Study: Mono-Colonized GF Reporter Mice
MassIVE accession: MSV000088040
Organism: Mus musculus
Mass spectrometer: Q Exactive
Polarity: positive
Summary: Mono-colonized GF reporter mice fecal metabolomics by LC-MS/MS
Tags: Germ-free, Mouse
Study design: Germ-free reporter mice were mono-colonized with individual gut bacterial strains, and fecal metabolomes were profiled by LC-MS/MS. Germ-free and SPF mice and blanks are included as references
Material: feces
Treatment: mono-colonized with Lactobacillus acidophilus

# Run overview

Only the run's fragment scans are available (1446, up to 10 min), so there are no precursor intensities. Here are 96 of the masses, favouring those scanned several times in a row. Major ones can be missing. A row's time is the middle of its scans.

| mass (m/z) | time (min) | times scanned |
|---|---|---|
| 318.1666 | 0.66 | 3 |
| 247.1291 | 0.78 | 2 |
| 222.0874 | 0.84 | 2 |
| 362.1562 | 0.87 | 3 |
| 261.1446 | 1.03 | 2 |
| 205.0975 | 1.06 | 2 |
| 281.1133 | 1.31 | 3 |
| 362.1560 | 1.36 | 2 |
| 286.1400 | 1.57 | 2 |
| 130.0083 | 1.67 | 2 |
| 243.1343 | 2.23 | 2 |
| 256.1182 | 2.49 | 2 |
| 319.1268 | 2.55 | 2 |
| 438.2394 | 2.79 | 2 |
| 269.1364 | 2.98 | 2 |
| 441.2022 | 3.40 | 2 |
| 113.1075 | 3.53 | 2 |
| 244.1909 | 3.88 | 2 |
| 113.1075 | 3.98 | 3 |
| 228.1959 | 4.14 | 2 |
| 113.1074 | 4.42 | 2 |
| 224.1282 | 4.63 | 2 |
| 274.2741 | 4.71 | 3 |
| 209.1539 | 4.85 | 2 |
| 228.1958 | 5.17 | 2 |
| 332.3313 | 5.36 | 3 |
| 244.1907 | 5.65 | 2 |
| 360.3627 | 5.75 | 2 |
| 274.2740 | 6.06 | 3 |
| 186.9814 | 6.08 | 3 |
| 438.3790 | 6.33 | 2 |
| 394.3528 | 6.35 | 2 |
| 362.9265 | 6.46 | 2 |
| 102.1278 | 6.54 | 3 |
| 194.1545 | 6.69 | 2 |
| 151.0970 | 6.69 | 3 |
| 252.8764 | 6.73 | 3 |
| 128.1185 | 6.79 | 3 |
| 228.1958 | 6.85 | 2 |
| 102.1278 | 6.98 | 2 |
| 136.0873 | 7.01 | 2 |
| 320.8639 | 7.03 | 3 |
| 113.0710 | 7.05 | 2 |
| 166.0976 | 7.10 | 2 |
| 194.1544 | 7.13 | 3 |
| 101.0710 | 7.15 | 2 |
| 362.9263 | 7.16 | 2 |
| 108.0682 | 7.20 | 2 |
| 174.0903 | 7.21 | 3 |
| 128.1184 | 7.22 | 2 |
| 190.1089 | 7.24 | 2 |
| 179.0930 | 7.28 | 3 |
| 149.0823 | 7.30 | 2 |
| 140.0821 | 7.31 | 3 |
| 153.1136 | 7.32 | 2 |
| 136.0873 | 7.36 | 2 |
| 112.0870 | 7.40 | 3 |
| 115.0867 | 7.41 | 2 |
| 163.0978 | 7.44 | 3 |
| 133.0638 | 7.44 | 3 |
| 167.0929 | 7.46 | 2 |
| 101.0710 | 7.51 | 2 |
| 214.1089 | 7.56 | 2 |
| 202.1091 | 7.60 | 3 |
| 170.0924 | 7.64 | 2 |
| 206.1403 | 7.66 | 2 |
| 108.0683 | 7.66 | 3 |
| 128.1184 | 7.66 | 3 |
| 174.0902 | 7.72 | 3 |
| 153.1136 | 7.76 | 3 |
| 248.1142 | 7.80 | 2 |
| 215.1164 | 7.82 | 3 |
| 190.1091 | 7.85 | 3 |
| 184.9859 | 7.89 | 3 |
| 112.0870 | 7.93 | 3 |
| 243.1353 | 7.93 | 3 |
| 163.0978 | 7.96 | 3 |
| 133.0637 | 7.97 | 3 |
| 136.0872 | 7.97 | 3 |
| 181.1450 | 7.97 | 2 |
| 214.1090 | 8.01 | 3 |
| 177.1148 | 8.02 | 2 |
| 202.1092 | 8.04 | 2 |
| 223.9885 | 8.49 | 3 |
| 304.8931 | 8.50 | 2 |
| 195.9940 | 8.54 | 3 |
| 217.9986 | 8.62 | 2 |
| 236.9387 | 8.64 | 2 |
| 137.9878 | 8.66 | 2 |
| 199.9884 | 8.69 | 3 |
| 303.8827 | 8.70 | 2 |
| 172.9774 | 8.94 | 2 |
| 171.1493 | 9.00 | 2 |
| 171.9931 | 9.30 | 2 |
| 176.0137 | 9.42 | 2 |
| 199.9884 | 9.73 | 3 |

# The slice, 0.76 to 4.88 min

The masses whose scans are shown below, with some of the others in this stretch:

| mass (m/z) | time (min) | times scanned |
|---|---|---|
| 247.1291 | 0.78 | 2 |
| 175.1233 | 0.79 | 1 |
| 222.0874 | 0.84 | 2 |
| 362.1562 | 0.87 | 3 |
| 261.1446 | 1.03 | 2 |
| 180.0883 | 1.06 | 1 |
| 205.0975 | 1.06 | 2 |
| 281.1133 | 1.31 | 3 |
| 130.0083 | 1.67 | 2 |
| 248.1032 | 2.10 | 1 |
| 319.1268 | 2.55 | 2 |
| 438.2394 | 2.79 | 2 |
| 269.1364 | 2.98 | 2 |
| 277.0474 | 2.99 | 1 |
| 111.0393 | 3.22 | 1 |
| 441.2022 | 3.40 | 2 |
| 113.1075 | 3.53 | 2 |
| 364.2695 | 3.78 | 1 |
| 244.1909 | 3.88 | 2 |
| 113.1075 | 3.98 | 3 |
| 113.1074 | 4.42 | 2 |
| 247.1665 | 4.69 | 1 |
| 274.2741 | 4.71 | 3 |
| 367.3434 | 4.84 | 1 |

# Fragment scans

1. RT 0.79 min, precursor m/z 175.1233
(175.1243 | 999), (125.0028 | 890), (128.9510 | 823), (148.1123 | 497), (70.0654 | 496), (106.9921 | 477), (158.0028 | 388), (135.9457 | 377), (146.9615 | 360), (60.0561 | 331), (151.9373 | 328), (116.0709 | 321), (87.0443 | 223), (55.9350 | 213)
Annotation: Composition C11H15N2+; not identified further. May be an in-source fragment. Some main peaks are unassigned, so the spectrum may be mixed.

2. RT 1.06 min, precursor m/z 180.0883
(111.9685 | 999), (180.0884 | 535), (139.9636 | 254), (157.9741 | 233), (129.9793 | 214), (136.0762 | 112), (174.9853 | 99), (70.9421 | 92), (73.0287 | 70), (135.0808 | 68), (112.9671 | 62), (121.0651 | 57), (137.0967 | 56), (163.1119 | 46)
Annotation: Low-mass fragments fit 136.0762 C8H10NO+, 135.0808 C9H11O+, 121.0651 C8H9O+, 73.0287 C3H5O2+. No formula scored well. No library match.

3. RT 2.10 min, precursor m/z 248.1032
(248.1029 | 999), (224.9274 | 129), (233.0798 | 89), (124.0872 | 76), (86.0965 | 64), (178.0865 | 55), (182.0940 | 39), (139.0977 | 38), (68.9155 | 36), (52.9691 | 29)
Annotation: Low-mass fragments fit 139.0977 C6H11N4+, 124.0872 C6H10N3+, 86.0965 C5H12N+. No formula scored well. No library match.

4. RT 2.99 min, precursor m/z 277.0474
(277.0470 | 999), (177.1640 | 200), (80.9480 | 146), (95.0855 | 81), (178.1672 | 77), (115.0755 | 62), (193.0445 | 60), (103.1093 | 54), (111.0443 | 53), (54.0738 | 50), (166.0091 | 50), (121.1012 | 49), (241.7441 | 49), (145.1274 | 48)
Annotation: Composition C15H10NaO4+; not identified further. Another ion of the same compound would help confirm this.

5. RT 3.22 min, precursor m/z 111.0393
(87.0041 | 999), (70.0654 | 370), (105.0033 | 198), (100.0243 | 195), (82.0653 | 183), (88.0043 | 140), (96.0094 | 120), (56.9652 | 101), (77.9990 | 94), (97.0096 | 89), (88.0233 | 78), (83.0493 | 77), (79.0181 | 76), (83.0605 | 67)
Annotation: No formula scored well. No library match.

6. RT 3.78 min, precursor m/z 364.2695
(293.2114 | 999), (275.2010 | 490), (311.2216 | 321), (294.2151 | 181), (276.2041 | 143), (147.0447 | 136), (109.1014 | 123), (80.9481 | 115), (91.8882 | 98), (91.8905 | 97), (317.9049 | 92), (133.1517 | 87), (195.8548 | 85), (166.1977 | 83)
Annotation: Ion formula probably C18H38NO6+.
Assigned peaks: m/z 109.1014 C8H13+ | m/z 147.0447 C9H7O2+ | m/z 275.2010 C18H27O2+ | m/z 293.2114 C18H29O3+ | m/z 311.2216 C18H31O4+ (2 H2O + NH3 lost)
Structure candidates for C18H34O6 [M+NH4]+, most likely first: Phloionic acid, O=C(O)CCCCCCCC(O)C(O)CCCCCCCC(=O)O: 0.49 | CCCCCC(O)C(O)C1OC1C(O)CCCCCCCC(=O)O: 0.06 | something else: 0.45

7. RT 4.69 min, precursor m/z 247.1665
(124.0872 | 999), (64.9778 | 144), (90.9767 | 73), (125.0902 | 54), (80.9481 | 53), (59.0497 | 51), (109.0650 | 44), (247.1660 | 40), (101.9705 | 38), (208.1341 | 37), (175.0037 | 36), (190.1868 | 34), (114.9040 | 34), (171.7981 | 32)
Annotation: Composition C12H19N6+; not identified further. This scan alone may not settle the call.
Assigned peaks: m/z 124.0872 C6H10N3+ (C6H9N3 lost) | m/z 247.1660 C12H19N6+ precursor

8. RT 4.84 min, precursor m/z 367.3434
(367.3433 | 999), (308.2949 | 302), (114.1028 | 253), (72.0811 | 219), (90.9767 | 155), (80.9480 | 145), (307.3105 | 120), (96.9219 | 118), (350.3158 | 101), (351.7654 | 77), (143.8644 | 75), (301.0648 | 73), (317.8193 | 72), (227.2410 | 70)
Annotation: Likely formula C21H42N4O ([M+H]+, ion C21H43N4O+).

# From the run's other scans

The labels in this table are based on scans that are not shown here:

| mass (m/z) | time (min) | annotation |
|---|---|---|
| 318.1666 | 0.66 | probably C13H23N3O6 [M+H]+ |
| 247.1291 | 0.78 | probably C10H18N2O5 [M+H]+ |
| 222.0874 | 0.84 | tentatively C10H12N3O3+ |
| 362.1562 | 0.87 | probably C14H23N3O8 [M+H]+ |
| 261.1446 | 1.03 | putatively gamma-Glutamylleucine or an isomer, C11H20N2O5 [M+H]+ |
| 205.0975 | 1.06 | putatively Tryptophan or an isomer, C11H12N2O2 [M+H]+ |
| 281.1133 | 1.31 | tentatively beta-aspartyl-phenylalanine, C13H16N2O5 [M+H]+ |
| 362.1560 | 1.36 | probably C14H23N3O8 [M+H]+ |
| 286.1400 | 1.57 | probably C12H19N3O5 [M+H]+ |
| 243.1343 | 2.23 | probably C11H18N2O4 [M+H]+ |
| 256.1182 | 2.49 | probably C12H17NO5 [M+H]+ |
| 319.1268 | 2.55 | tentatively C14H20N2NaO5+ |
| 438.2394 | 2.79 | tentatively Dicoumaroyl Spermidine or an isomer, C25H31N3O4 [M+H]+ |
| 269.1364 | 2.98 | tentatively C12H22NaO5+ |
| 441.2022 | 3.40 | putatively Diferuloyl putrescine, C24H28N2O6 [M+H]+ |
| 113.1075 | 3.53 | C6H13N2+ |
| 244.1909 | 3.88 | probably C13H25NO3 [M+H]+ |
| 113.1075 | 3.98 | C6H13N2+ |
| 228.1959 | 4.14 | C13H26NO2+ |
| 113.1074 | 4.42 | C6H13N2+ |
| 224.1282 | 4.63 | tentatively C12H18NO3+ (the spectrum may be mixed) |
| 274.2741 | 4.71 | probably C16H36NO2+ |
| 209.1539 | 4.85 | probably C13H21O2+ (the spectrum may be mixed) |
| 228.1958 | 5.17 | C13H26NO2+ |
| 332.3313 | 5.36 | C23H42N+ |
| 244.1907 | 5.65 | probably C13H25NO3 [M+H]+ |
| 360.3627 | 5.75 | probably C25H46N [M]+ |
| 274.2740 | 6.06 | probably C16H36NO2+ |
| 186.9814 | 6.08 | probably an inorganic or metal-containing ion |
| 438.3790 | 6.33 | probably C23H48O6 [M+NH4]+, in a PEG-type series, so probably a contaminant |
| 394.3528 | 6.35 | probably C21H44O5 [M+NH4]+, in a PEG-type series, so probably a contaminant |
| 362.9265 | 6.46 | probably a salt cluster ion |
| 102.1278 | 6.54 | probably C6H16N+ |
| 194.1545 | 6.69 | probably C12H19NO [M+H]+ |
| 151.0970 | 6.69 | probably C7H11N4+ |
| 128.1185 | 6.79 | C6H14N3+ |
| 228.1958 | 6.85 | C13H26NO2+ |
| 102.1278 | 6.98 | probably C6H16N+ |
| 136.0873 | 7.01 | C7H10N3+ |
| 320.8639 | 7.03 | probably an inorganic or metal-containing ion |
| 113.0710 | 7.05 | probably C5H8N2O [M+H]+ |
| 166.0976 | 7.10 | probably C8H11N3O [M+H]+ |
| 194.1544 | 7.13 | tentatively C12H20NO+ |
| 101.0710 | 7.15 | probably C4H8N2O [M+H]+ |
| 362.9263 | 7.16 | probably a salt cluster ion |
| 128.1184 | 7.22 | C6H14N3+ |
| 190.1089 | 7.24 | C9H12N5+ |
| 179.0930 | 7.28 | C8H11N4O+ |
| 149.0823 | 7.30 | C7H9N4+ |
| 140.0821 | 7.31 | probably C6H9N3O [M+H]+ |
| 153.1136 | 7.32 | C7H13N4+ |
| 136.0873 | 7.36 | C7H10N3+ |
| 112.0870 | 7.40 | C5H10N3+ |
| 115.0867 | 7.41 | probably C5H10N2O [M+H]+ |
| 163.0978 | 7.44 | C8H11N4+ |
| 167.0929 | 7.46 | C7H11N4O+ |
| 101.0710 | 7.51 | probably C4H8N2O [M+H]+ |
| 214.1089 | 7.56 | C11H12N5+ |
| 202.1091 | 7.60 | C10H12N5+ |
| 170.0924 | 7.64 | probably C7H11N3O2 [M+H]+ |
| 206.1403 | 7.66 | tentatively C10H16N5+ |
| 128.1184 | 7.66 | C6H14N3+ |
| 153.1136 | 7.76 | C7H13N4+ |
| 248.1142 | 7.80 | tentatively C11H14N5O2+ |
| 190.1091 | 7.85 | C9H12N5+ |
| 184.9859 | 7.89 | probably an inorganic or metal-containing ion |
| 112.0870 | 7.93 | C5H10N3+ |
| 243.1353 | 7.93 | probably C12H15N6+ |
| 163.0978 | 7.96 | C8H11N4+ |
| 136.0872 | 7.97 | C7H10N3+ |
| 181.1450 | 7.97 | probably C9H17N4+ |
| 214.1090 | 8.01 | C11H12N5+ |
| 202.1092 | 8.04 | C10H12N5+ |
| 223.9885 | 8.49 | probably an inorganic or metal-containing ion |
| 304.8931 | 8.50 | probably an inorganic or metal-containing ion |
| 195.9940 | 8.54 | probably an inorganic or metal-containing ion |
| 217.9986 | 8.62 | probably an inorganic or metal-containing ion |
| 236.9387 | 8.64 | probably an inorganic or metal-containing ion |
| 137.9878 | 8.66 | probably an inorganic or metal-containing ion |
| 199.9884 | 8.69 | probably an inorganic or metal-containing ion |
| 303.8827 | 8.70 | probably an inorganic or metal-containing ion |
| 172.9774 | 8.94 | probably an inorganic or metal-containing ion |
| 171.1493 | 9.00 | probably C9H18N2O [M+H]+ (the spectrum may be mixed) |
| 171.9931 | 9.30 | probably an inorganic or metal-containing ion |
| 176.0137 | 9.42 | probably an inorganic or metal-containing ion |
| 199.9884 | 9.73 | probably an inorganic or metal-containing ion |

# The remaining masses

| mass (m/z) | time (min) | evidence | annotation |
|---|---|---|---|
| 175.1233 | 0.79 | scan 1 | probably C11H15N2+ (the spectrum may be mixed) |
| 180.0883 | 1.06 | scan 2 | no label |
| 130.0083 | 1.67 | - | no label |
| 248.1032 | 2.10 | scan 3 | no label |
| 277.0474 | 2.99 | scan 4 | probably C15H10NaO4+ |
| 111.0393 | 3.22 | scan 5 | no label |
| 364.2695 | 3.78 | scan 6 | tentatively C18H38NO6+ |
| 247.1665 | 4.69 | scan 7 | probably C12H19N6+ |
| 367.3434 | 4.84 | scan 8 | probably C21H42N4O [M+H]+ |
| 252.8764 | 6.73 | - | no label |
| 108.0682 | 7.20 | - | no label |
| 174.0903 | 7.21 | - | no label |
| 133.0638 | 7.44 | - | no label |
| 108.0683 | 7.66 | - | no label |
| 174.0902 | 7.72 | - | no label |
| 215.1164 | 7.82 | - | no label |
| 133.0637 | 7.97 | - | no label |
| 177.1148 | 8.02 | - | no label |